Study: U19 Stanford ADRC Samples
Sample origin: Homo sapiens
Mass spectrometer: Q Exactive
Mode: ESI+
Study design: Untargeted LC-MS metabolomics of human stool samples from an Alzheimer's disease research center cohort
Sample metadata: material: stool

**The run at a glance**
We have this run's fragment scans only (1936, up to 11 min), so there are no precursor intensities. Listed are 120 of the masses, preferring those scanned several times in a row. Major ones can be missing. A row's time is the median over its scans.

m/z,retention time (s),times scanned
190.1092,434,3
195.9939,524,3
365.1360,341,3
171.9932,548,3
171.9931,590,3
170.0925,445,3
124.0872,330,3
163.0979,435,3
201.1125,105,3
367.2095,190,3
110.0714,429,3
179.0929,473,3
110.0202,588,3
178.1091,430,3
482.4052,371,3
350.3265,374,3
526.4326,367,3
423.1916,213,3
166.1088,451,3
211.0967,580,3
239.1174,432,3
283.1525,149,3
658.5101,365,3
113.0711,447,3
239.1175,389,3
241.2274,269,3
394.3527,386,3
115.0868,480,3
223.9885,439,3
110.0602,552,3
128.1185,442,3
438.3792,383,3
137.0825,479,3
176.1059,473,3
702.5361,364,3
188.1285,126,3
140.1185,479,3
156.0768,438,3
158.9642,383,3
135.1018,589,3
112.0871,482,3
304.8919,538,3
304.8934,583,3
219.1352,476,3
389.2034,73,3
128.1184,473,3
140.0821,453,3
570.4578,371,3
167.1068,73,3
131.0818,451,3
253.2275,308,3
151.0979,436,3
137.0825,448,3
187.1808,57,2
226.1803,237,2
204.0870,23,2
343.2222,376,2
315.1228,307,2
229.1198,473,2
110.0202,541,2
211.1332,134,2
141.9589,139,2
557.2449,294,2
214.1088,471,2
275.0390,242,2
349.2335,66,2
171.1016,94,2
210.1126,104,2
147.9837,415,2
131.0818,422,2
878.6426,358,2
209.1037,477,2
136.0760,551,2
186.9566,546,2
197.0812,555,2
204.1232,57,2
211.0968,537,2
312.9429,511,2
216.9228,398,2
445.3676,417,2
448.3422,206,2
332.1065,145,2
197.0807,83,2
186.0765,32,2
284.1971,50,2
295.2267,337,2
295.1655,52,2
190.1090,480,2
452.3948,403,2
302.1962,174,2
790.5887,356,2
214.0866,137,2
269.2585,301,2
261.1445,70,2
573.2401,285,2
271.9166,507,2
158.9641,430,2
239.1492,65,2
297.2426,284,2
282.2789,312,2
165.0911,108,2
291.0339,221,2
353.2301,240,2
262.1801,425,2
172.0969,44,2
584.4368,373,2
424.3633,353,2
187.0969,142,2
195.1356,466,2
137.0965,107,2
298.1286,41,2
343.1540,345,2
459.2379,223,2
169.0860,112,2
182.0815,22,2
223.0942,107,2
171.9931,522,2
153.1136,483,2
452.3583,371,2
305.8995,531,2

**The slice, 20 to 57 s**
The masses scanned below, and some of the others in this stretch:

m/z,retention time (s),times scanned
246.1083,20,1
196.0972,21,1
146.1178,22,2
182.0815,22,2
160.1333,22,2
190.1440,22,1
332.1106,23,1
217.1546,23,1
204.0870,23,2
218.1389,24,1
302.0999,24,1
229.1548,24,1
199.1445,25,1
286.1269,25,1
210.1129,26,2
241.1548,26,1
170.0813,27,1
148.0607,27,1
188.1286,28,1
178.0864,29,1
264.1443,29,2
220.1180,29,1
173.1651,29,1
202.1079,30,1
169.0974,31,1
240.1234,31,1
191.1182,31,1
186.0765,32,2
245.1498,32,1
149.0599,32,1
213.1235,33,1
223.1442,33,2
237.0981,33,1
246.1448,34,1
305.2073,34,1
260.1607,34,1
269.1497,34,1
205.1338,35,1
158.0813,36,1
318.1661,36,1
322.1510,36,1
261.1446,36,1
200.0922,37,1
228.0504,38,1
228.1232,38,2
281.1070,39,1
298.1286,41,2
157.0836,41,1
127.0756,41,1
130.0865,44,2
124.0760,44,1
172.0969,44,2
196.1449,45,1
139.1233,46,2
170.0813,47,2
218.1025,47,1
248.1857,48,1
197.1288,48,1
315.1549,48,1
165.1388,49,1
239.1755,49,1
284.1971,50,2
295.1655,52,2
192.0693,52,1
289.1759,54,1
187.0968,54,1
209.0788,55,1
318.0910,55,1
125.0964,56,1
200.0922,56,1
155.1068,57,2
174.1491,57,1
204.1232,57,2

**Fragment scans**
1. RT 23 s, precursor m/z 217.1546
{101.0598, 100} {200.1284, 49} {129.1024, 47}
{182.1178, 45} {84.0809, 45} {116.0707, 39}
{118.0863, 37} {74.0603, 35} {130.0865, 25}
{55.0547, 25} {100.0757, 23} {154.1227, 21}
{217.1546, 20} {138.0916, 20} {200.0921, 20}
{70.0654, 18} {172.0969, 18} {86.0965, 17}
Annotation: [M+H]+ of C10H20N2O3; a weak lead is Lys-C4:0, CCCC(=O)NC(CCCCN)C(=O)O or something close to it. Estimated probability 0.55. Likely class: Carboxylic acids and derivatives.
Assigned peaks: 217.1546 precursor; 200.1284 C10H18NO3+ (NH3 lost); 182.1178 C10H16NO2+ (H2O + NH3 lost); 172.0969 C8H14NO3+ (C2H7N lost); 154.1227 C9H16NO+ (CH5NO2 lost); 138.0916 C8H12NO+; 130.0865 C6H12NO2+ (C4H9NO lost); 129.1024 C6H13N2O+ (C4H8O2 lost); 118.0863 C5H12NO2+ (C5H9NO lost); 116.0707 C5H10NO2+; 101.0598 C5H9O2+; 100.0757 C5H10NO+; 86.0965 C5H12N+; 84.0809 C5H10N+; 74.0603 C3H8NO+; 70.0654 C4H8N+; 55.0547 C4H7+

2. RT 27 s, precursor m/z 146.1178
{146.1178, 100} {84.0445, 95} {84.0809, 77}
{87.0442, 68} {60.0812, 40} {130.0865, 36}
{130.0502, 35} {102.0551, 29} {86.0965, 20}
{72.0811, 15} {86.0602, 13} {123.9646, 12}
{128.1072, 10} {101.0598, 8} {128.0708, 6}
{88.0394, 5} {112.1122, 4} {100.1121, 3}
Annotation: The ion is C7H16NO2+. Estimated probability 1.00.
Assigned peaks: 146.1178 precursor; 130.0865 C6H12NO2+ (CH4 lost); 128.1072 C7H14NO+ (H2O lost); 102.0551 C4H8NO2+ (C3H8 lost); 101.0598 C5H9O2+ (C2H7N lost); 88.0394 C3H6NO2+ (C4H10 lost); 87.0442 C4H7O2+ (C3H9N lost); 86.0965 C5H12N+ (C2H4O2 lost); 86.0602 C4H8NO+ (C3H8O lost); 84.0809 C5H10N+ (C2H6O2 lost); 84.0445 C4H6NO+; 72.0811 C4H10N+ (C3H6O2 lost); 60.0812 C3H10N+ (C4H6O2 lost)

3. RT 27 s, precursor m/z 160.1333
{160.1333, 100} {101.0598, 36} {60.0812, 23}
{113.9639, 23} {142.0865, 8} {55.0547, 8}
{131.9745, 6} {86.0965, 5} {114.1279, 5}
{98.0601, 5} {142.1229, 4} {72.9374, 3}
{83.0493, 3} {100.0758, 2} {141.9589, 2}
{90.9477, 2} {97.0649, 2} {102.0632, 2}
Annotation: The ion is C8H18NO2+. Estimated probability 0.99.
Assigned peaks: 160.1333 precursor; 142.1229 C8H16NO+ (H2O lost); 114.1279 C7H16N+ (CH2O2 lost); 101.0598 C5H9O2+ (C3H9N lost); 100.0758 C5H10NO+ (C3H8O lost); 98.0601 C5H8NO+; 97.0649 C6H9O+; 86.0965 C5H12N+ (C3H6O2 lost); 83.0493 C5H7O+; 60.0812 C3H10N+; 55.0547 C4H7+

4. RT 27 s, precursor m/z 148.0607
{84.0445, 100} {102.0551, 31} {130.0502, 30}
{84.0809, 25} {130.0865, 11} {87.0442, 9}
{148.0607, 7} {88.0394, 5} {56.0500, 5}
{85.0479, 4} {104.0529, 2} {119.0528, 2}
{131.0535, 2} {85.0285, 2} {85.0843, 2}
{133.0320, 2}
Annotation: [M+H]+, C5H9NO4, O=C(O)C(N)CCC(=O)O, glutamic acid [level 2]. Class: Organic acids and derivatives / Carboxylic acids and derivatives.
Assigned peaks: 148.0607 precursor; 130.0502 C5H8NO3+ (H2O lost); 102.0551 C4H8NO2+ (CH2O2 lost); 85.0285 C4H5O2+ (CH5NO2 lost); 84.0445 C4H6NO+ (CH2O2 + H2O lost); 56.0500 C3H6N+ (C2H4O4 lost)

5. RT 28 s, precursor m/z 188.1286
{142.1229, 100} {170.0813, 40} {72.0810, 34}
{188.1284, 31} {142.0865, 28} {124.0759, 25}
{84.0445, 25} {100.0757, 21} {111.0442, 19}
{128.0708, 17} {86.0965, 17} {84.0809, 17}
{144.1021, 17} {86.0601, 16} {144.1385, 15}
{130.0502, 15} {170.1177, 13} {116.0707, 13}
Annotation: Likely formula C9H17NO3 ([M+H]+, ion C9H18NO3+). Estimated probability 0.93.
Assigned peaks: 188.1284 precursor; 170.1177 C9H16NO2+ (H2O lost); 144.1385 C8H18NO+ (CO2 lost); 144.1021 C7H14NO2+ (C2H4O lost); 142.1229 C8H16NO+ (CH2O2 lost); 142.0865 C7H12NO2+ (C2H6O lost); 130.0502 C5H8NO3+ (C4H10 lost); 128.0708 C6H10NO2+ (C3H8O lost); 124.0759 C7H10NO+; 116.0707 C5H10NO2+ (C4H8O lost); 111.0442 C6H7O2+; 100.0757 C5H10NO+ (C4H8O2 lost); 86.0965 C5H12N+; 86.0601 C4H8NO+; 84.0809 C5H10N+; 84.0445 C4H6NO+; 72.0810 C4H10N+

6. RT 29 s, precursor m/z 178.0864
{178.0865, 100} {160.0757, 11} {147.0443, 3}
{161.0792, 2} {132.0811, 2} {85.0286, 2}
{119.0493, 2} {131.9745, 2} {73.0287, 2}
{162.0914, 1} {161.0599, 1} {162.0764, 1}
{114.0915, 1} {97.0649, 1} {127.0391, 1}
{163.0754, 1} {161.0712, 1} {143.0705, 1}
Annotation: The ion is C10H12NO2+. Estimated probability 0.98.
Assigned peaks: 178.0865 precursor; 161.0599 C10H9O2+ (NH3 lost); 160.0757 C10H10NO+ (H2O lost); 147.0443 C9H7O2+ (CH5N lost); 132.0811 C9H10N+ (CH2O2 lost); 119.0493 C8H7O+ (C2H5NO lost); 97.0649 C6H9O+ (C4H3NO lost); 85.0286 C4H5O2+ (C6H7N lost); 73.0287 C3H5O2+

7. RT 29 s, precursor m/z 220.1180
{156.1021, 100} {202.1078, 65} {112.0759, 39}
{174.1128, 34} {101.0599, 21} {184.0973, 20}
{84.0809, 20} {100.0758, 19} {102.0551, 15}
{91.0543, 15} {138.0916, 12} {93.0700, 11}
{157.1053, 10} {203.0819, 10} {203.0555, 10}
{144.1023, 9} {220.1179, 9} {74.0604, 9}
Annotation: Likely formula C9H17NO5 ([M+H]+, ion C9H18NO5+). Estimated probability 0.96.
Assigned peaks: 220.1179 precursor; 202.1078 C9H16NO4+ (H2O lost); 184.0973 C9H14NO3+ (2 H2O lost); 174.1128 C8H16NO3+ (CH2O2 lost); 156.1021 C8H14NO2+ (CH2O2 + H2O lost); 144.1023 C7H14NO2+ (C2H4O3 lost); 138.0916 C8H12NO+; 112.0759 C6H10NO+; 102.0551 C4H8NO2+; 101.0599 C5H9O2+; 100.0758 C5H10NO+; 93.0700 C7H9+; 91.0543 C7H7+; 84.0809 C5H10N+; 74.0604 C3H8NO+

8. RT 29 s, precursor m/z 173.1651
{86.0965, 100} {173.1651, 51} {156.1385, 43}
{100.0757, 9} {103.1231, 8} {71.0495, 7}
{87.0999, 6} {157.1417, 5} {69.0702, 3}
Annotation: The ion is C9H21N2O+. Estimated probability 1.00. Likely class: Carboximidic acids and derivatives.
Assigned peaks: 173.1651 precursor; 156.1385 C9H18NO+ (NH3 lost); 103.1231 C5H15N2+ (C4H6O lost); 100.0757 C5H10NO+ (C4H11N lost); 86.0965 C5H12N+ (C4H9NO lost); 71.0495 C4H7O+

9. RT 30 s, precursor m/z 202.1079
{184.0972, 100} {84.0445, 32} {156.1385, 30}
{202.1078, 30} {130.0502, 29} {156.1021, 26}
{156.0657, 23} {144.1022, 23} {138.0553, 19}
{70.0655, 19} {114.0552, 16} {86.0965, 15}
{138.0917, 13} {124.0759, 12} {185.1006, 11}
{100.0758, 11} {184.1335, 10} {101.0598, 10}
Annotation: The ion is C9H16NO4+. Estimated probability 0.93.
Assigned peaks: 202.1078 precursor; 184.0972 C9H14NO3+ (H2O lost); 156.1021 C8H14NO2+ (CH2O2 lost); 156.0657 C7H10NO3+ (C2H6O lost); 144.1022 C7H14NO2+ (C2H2O2 lost); 138.0917 C8H12NO+ (CH2O2 + H2O lost); 138.0553 C7H8NO2+; 130.0502 C5H8NO3+ (C4H8O lost); 124.0759 C7H10NO+ (C2H6O3 lost); 114.0552 C5H8NO2+ (C4H8O2 lost); 101.0598 C5H9O2+; 100.0758 C5H10NO+; 86.0965 C5H12N+; 84.0445 C4H6NO+; 70.0655 C4H8N+

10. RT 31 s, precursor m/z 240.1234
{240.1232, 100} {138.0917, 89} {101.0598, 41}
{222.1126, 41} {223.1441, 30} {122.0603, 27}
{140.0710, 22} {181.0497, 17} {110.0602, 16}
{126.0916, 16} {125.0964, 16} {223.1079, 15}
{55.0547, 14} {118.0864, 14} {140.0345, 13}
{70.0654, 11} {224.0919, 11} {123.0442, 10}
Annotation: The ion is C12H18NO4+. Estimated probability 0.99.
Assigned peaks: 240.1232 precursor; 224.0919 C11H14NO4+ (CH4 lost); 222.1126 C12H16NO3+ (H2O lost); 181.0497 C9H9O4+ (C3H9N lost); 140.0710 C7H10NO2+; 140.0345 C6H6NO3+; 138.0917 C8H12NO+; 126.0916 C7H12NO+; 125.0964 C8H13O+; 123.0442 C7H7O2+; 122.0603 C7H8NO+; 118.0864 C5H12NO2+; 110.0602 C6H8NO+; 101.0598 C5H9O2+; 70.0654 C4H8N+; 55.0547 C4H7+

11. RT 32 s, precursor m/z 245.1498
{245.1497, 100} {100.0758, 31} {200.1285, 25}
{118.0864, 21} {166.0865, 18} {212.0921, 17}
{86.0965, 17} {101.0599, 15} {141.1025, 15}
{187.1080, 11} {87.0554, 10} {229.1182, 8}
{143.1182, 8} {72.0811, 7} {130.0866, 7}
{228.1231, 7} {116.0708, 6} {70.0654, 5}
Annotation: The ion is C11H21N2O4+. Estimated probability 0.99. Likely class: Carboxylic acids and derivatives.
Assigned peaks: 245.1497 precursor; 229.1182 C10H17N2O4+ (CH4 lost); 228.1231 C11H18NO4+ (NH3 lost); 200.1285 C10H18NO3+ (CH3NO lost); 187.1080 C8H15N2O3+ (C3H6O lost); 166.0865 C9H12NO2+; 143.1182 C7H15N2O+; 141.1025 C7H13N2O+; 130.0866 C6H12NO2+; 118.0864 C5H12NO2+; 116.0708 C5H10NO2+; 101.0599 C5H9O2+; 100.0758 C5H10NO+; 87.0554 C3H7N2O+; 86.0965 C5H12N+; 72.0811 C4H10N+; 70.0654 C4H8N+

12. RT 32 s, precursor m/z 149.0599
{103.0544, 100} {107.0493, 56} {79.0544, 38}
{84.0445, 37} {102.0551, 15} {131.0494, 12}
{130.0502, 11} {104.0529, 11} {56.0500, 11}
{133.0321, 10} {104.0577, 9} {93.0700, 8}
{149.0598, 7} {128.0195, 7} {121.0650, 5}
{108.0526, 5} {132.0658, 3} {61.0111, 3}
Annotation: Likely formula C9H8O2 ([M+H]+, ion C9H9O2+). Estimated probability 0.99.
Assigned peaks: 149.0598 precursor; 131.0494 C9H7O+ (H2O lost); 121.0650 C8H9O+ (CO lost); 107.0493 C7H7O+ (C2H2O lost); 103.0544 C8H7+ (CH2O2 lost); 93.0700 C7H9+ (C2O2 lost); 79.0544 C6H7+ (C3H2O2 lost)

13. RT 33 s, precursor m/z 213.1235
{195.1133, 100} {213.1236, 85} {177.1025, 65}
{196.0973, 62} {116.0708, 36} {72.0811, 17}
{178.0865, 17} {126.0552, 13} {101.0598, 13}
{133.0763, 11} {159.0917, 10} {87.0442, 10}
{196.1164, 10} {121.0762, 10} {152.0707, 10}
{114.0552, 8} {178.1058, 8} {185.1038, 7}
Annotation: Likely formula C10H16N2O3 ([M+H]+, ion C10H17N2O3+). Estimated probability 0.97.
Assigned peaks: 213.1236 precursor; 196.0973 C10H14NO3+ (NH3 lost); 195.1133 C10H15N2O2+ (H2O lost); 178.0865 C10H12NO2+ (H2O + NH3 lost); 177.1025 C10H13N2O+ (2 H2O lost); 159.0917 C10H11N2+ (3 H2O lost); 152.0707 C8H10NO2+ (C2H7NO lost); 133.0763 C8H9N2+; 126.0552 C6H8NO2+ (C4H9NO lost); 121.0762 C7H9N2+ (C3H8O3 lost); 116.0708 C5H10NO2+ (C5H7NO lost); 114.0552 C5H8NO2+ (C5H9NO lost); 101.0598 C5H9O2+; 87.0442 C4H7O2+; 72.0811 C4H10N+
Possible structures for C10H16N2O3 [M+H]+ (probability): OCCc1cnc(CCO)c(CCO)n1 (in silico): 0.16; not listed: 0.84

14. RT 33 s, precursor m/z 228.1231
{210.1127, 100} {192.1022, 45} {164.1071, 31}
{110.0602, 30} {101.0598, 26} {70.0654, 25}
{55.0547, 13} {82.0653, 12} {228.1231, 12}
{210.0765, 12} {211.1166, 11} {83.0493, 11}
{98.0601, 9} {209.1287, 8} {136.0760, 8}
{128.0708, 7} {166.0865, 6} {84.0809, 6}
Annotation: The ion is C11H18NO4+. Estimated probability 1.00.
Assigned peaks: 228.1231 precursor; 210.1127 C11H16NO3+ (H2O lost); 192.1022 C11H14NO2+ (2 H2O lost); 166.0865 C9H12NO2+ (C2H6O2 lost); 164.1071 C10H14NO+ (CH2O2 + H2O lost); 136.0760 C8H10NO+ (C3H8O3 lost); 128.0708 C6H10NO2+; 110.0602 C6H8NO+; 101.0598 C5H9O2+; 98.0601 C5H8NO+; 84.0809 C5H10N+; 83.0493 C5H7O+; 82.0653 C5H8N+; 70.0654 C4H8N+; 55.0547 C4H7+

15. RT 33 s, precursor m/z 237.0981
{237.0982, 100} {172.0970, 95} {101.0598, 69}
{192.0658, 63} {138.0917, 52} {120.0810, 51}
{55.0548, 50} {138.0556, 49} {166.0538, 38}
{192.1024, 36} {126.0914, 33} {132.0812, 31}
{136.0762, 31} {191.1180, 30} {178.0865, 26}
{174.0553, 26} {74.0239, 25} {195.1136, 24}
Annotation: Fragments with one fitting formula: 172.0970 C8H14NO3+, 138.0917 C8H12NO+, 138.0556 C7H8NO2+, 136.0762 C8H10NO+, 126.0914 C7H12NO+, 120.0810 C8H10N+, 101.0598 C5H9O2+, 74.0239 C2H4NO2+, 55.0548 C4H7+. Commonly read as 136.0762 (tyrosine immonium), 120.0810 (phenylalanine immonium), though other structures fit. No formula scored well. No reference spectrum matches.

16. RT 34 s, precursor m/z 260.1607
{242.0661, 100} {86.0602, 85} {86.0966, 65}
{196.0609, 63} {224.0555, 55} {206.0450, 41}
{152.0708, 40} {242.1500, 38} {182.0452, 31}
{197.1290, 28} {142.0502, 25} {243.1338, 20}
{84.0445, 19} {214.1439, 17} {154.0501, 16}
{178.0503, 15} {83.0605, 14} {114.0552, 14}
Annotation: Likely formula C11H21N3O4 ([M+H]+, ion C11H22N3O4+). Estimated probability 0.99. Likely class: Carboxylic acids and derivatives.
Assigned peaks: 243.1338 C11H19N2O4+ (NH3 lost); 242.1500 C11H20N3O3+ (H2O lost); 197.1290 C10H17N2O2+ (CH5NO2 lost); 152.0708 C8H10NO2+; 142.0502 C6H8NO3+; 114.0552 C5H8NO2+; 86.0966 C5H12N+; 86.0602 C4H8NO+; 84.0445 C4H6NO+; 83.0605 C4H7N2+

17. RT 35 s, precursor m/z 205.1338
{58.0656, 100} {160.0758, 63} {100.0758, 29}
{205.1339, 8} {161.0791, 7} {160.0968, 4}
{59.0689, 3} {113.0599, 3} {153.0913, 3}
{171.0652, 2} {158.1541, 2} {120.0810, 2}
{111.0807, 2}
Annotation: [M+H]+ of C12H16N2O; a weak lead is Bufotenine, CN(C)CCc1c[nH]c2ccc(O)cc12 or something close to it. Estimated probability 0.65. Likely class: Indoles and derivatives.
Assigned peaks: 205.1339 precursor; 160.0758 C10H10NO+ (C2H7N lost); 100.0758 C5H10NO+; 58.0656 C3H8N+
Possible structures for C12H16N2O [M+H]+ (probability): Bufotenine, CN(C)CCc1c[nH]c2ccc(O)cc12: 0.17; 2-[2-(dimethylamino)ethyl]-1H-indol-4-ol, CN(C)CCc1cc2c(O)cccc2[nH]1: 0.04; Psilocin, CN(C)CCc1c[nH]c2cccc(O)c12: 0.04; not listed: 0.75

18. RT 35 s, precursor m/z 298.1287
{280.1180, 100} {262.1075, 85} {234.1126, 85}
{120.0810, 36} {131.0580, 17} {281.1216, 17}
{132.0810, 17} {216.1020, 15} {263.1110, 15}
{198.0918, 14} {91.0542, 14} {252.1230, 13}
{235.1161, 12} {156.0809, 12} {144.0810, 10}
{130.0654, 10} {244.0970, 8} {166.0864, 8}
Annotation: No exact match. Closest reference: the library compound, O=CC(NC(Cc1ccccc1)C(=O)O)C(O)C(O)C(O)CO ([M+H]+ 328.1391), shifted by -30.0106 (-CH2O). That gives C14H19NO6 ([M+H]+). The formula is firmer than the structure.
Assigned peaks: 280.1180 C14H18NO5+ (H2O lost); 262.1075 C14H16NO4+ (2 H2O lost); 252.1230 C13H18NO4+ (CH2O2 lost); 244.0970 C14H14NO3+ (3 H2O lost); 234.1126 C13H16NO3+ (CH2O2 + H2O lost); 216.1020 C13H14NO2+; 198.0918 C13H12NO+; 166.0864 C9H12NO2+; 156.0809 C11H10N+; 144.0810 C10H10N+; 132.0810 C9H10N+; 130.0654 C9H8N+; 120.0810 C8H10N+; 91.0542 C7H7+

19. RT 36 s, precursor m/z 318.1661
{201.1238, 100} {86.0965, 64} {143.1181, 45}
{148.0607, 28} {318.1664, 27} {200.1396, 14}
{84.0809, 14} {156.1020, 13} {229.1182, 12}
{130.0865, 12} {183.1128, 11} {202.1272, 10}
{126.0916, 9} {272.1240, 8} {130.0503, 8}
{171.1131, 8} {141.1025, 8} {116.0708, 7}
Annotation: Likely formula C13H23N3O6 ([M+H]+, ion C13H24N3O6+). Estimated probability 0.96. Likely class: Polypeptides.
Assigned peaks: 318.1664 precursor; 272.1240 C11H18N3O5+ (C2H6O lost); 229.1182 C10H17N2O4+ (C3H7NO2 lost); 201.1238 C9H17N2O3+; 200.1396 C9H18N3O2+; 183.1128 C9H15N2O2+; 171.1131 C8H15N2O2+; 156.1020 C8H14NO2+; 148.0607 C5H10NO4+; 143.1181 C7H15N2O+; 141.1025 C7H13N2O+; 130.0865 C6H12NO2+; 130.0503 C5H8NO3+; 126.0916 C7H12NO+; 116.0708 C5H10NO2+; 86.0965 C5H12N+; 84.0809 C5H10N+

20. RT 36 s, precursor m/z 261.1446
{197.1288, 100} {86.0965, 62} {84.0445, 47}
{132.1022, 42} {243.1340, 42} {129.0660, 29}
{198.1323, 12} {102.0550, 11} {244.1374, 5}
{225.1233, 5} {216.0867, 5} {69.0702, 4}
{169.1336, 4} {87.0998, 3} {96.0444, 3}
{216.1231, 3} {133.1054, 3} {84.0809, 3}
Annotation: Likely formula C11H20N2O5 ([M+H]+, ion C11H21N2O5+). Estimated probability 0.98. Likely class: Carboxylic acids and derivatives.
Assigned peaks: 243.1340 C11H19N2O4+ (H2O lost); 225.1233 C11H17N2O3+ (2 H2O lost); 216.0867 C9H14NO5+ (C2H7N lost); 197.1288 C10H17N2O2+ (CH2O2 + H2O lost); 132.1022 C6H14NO2+; 129.0660 C5H9N2O2+; 102.0550 C4H8NO2+; 86.0965 C5H12N+; 84.0445 C4H6NO+
Possible structures for C11H20N2O5 [M+H]+ (probability): glutamylisoleucine, CCC(C)C(NC(=O)C(N)CCC(=O)O)C(=O)O: 0.43; Glu-Leu, CC(C)CC(NC(=O)C(N)CCC(=O)O)C(=O)O: 0.03; gamma-Glu-Ile, CCC(C)C(NC(=O)CCC(N)C(=O)O)C(=O)O: 0.03; not listed: 0.51

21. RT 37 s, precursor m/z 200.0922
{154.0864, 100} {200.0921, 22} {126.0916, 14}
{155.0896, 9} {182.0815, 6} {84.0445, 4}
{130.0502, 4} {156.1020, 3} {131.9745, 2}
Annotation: The ion is C9H14NO4+. Estimated probability 1.00. Likely class: Carboxylic acids and derivatives.
Assigned peaks: 200.0921 precursor; 182.0815 C9H12NO3+ (H2O lost); 154.0864 C8H12NO2+ (CH2O2 lost); 126.0916 C7H12NO+ (C2H2O3 lost)

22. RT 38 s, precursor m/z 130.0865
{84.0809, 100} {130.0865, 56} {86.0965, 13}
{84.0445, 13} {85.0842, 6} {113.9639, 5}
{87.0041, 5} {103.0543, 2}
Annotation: The ion is C6H12NO2+. Estimated probability 1.00. Likely class: Carboxylic acids and derivatives. Possibly formed in the source.
Assigned peaks: 130.0865 precursor; 86.0965 C5H12N+ (CO2 lost); 84.0809 C5H10N+ (CH2O2 lost); 84.0445 C4H6NO+ (C2H6O lost)

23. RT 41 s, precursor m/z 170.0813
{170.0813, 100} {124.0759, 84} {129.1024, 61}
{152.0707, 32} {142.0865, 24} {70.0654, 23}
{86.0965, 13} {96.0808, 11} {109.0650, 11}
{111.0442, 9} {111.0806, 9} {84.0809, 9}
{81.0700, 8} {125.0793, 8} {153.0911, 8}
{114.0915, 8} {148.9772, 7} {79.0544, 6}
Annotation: The ion is C8H12NO3+. Possibly formed in the source. Estimated probability 0.99.
Assigned peaks: 170.0813 precursor; 152.0707 C8H10NO2+ (H2O lost); 142.0865 C7H12NO2+ (CO lost); 124.0759 C7H10NO+ (CH2O2 lost); 114.0915 C6H12NO+ (C2O2 lost); 111.0806 C7H11O+ (CHNO2 lost); 111.0442 C6H7O2+ (C2H5NO lost); 109.0650 C7H9O+ (CH3NO2 lost); 96.0808 C6H10N+ (C2H2O3 lost); 86.0965 C5H12N+ (C3O3 lost); 84.0809 C5H10N+ (C3H2O3 lost); 81.0700 C6H9+ (C2H3NO3 lost); 79.0544 C6H7+ (C2H5NO3 lost); 70.0654 C4H8N+

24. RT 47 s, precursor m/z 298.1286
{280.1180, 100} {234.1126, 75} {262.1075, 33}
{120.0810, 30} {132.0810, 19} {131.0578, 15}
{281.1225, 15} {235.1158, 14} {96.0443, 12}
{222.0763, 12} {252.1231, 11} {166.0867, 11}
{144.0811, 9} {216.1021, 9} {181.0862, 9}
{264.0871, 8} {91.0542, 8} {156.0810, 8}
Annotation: Likely formula C14H19NO6 ([M+H]+, ion C14H20NO6+). Estimated probability 0.94. Likely class: Carboxylic acids and derivatives.
Assigned peaks: 280.1180 C14H18NO5+ (H2O lost); 264.0871 C13H14NO5+; 262.1075 C14H16NO4+ (2 H2O lost); 252.1231 C13H18NO4+ (CH2O2 lost); 234.1126 C13H16NO3+ (CH2O2 + H2O lost); 222.0763 C11H12NO4+ (C3H8O2 lost); 216.1021 C13H14NO2+; 181.0862 C10H13O3+; 166.0867 C9H12NO2+; 156.0810 C11H10N+; 144.0811 C10H10N+; 132.0810 C9H10N+; 120.0810 C8H10N+; 96.0443 C5H6NO+; 91.0542 C7H7+
Possible structures for C14H19NO6 [M+H]+ (probability): O=C(O)C(Cc1ccccc1)NCC1(O)OCC(O)C1O: 0.24; O=C(O)C(Cc1ccccc1)NCC(=O)C(O)C(O)CO: 0.19; not listed: 0.57

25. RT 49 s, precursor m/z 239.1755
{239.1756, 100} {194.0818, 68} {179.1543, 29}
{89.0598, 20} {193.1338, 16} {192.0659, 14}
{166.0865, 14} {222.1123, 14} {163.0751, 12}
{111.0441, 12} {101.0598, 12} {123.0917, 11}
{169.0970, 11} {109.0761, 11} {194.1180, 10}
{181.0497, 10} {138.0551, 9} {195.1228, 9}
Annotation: Losses from the precursor: C2H7N to 194.1180, C2H6O to 193.1338, C2H4O2 to 179.1543. Fragments with one fitting formula: 169.0970 C8H13N2O2+, 138.0551 C7H8NO2+, 123.0917 C7H11N2+, 111.0441 C6H7O2+, 109.0761 C6H9N2+, 101.0598 C5H9O2+, 89.0598 C4H9O2+. Commonly read as 89.0598 (polyethylene glycol unit), though other structures fit. No formula scored well. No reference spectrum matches.

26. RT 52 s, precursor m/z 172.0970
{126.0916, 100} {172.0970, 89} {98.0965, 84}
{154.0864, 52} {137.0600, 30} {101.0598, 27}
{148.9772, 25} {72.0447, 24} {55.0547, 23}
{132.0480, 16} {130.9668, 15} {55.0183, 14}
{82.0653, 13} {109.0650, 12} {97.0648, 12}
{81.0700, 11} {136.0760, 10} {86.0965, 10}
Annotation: The ion is C8H14NO3+. Estimated probability 0.99.
Assigned peaks: 172.0970 precursor; 154.0864 C8H12NO2+ (H2O lost); 137.0600 C8H9O2+ (H2O + NH3 lost); 136.0760 C8H10NO+ (2 H2O lost); 126.0916 C7H12NO+ (CH2O2 lost); 109.0650 C7H9O+ (CH5NO2 lost); 101.0598 C5H9O2+ (C3H5NO lost); 98.0965 C6H12N+ (C2H2O3 lost); 97.0648 C6H9O+ (C2H5NO2 lost); 86.0965 C5H12N+ (C3H2O3 lost); 82.0653 C5H8N+ (C3H6O3 lost); 81.0700 C6H9+ (C2H5NO3 lost); 72.0447 C3H6NO+; 55.0547 C4H7+; 55.0183 C3H3O+

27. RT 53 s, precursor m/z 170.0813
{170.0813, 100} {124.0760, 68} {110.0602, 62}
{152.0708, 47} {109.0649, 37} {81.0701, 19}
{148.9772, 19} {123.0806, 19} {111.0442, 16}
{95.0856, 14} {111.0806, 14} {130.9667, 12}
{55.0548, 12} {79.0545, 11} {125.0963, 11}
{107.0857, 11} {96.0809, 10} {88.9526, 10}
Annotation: The ion is C8H12NO3+. Estimated probability 0.99.
Assigned peaks: 170.0813 precursor; 152.0708 C8H10NO2+ (H2O lost); 124.0760 C7H10NO+ (CH2O2 lost); 111.0806 C7H11O+ (CHNO2 lost); 111.0442 C6H7O2+ (C2H5NO lost); 110.0602 C6H8NO+ (C2H4O2 lost); 109.0649 C7H9O+ (CH3NO2 lost); 96.0809 C6H10N+ (C2H2O3 lost); 95.0856 C7H11+ (CHNO3 lost); 81.0701 C6H9+ (C2H3NO3 lost); 79.0545 C6H7+ (C2H5NO3 lost); 55.0548 C4H7+

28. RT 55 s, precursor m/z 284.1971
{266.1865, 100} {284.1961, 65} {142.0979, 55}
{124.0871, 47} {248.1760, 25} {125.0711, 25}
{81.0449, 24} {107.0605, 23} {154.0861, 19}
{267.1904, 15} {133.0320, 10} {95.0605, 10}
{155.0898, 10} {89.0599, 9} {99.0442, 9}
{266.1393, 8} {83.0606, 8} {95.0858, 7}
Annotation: Likely formula C14H25N3O3 ([M+H]+, ion C14H26N3O3+). Estimated probability 0.94.
Assigned peaks: 284.1961 precursor; 266.1865 C14H24N3O2+ (H2O lost); 248.1760 C14H22N3O+ (2 H2O lost); 154.0861 C8H12NO2+; 142.0979 C6H12N3O+; 125.0711 C6H9N2O+; 124.0871 C6H10N3+; 107.0605 C6H7N2+; 99.0442 C5H7O2+; 95.0858 C7H11+; 95.0605 C5H7N2+; 83.0606 C4H7N2+; 81.0449 C4H5N2+
Possible structures for C14H25N3O3 [M+H]+ (probability): CCCCCC(O)CC(=O)NC(CO)Cc1cnc[nH]1 (in silico): 0.07; CCC(O)CCCCC(=O)NC(CO)Cc1cnc[nH]1 (in silico): 0.03; O=C(CCCCCCCO)NC(CO)Cc1cnc[nH]1 (in silico): 0.03; not listed: 0.87

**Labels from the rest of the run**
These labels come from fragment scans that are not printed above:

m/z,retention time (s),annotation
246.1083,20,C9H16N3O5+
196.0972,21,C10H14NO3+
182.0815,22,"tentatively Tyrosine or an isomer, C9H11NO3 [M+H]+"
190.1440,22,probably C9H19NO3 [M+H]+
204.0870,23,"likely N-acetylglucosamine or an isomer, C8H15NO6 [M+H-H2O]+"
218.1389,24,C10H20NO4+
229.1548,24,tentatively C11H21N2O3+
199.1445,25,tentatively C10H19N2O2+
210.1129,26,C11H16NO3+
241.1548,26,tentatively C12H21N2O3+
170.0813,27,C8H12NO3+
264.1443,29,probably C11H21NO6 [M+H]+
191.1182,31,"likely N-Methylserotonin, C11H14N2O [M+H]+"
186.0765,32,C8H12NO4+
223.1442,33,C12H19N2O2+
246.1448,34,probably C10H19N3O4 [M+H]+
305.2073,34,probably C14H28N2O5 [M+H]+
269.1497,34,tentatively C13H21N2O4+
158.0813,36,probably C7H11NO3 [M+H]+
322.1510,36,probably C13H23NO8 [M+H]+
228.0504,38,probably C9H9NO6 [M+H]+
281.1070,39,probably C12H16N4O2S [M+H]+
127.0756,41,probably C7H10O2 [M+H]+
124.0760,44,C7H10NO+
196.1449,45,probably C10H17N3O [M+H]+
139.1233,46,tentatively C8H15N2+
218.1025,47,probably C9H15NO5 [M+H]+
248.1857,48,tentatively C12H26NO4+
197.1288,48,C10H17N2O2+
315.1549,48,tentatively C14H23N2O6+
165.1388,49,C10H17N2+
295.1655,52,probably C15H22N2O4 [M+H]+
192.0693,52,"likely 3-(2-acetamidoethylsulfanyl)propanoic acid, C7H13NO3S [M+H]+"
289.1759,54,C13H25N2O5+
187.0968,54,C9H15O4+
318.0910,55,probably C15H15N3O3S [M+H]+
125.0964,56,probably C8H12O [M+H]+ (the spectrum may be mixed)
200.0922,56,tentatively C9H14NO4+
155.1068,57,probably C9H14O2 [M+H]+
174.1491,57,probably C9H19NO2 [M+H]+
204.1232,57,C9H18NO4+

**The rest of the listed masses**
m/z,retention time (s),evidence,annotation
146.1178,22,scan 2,C7H16NO2+
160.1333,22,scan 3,C8H18NO2+
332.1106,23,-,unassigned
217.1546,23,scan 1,"tentatively Lys-C4:0 or an isomer, C10H20N2O3 [M+H]+"
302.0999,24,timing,probably [M+K]+ of the molecule that gives 264.1443 (C11H21NO6)
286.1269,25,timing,probably [M+Na]+ of the molecule that gives 264.1443 (C11H21NO6)
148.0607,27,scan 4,"putatively glutamic acid, C5H9NO4 [M+H]+"
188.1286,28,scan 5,probably C9H17NO3 [M+H]+
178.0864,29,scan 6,C10H12NO2+
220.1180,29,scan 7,probably C9H17NO5 [M+H]+
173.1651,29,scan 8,C9H21N2O+
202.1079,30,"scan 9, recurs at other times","C9H16NO4+ (perhaps background, or a peak's tail)"
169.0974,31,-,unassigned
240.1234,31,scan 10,C12H18NO4+
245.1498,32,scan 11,C11H21N2O4+
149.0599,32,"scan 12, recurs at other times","probably C9H8O2 [M+H]+ (perhaps background, or a peak's tail)"
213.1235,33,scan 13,probably C10H16N2O3 [M+H]+
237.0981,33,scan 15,unassigned
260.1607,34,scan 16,probably C11H21N3O4 [M+H]+
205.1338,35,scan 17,"tentatively Bufotenine or an isomer, C12H16N2O [M+H]+"
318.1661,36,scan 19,probably C13H23N3O6 [M+H]+
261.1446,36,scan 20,probably C11H20N2O5 [M+H]+
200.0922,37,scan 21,C9H14NO4+
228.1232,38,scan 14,C11H18NO4+
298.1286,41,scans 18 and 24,probably C14H19NO6 [M+H]+
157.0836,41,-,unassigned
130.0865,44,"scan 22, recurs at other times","C6H12NO2+ (perhaps background, or a peak's tail)"
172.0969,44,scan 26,C8H14NO3+
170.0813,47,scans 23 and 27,C8H12NO3+
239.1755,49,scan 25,unassigned
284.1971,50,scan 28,probably C14H25N3O3 [M+H]+
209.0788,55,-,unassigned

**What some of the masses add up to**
- At 29 s, 3 masses probably come from one molecule, C11H21NO6: 264.1443 [M+H]+, 286.1269 [M+Na]+ and 302.0999 [M+K]+.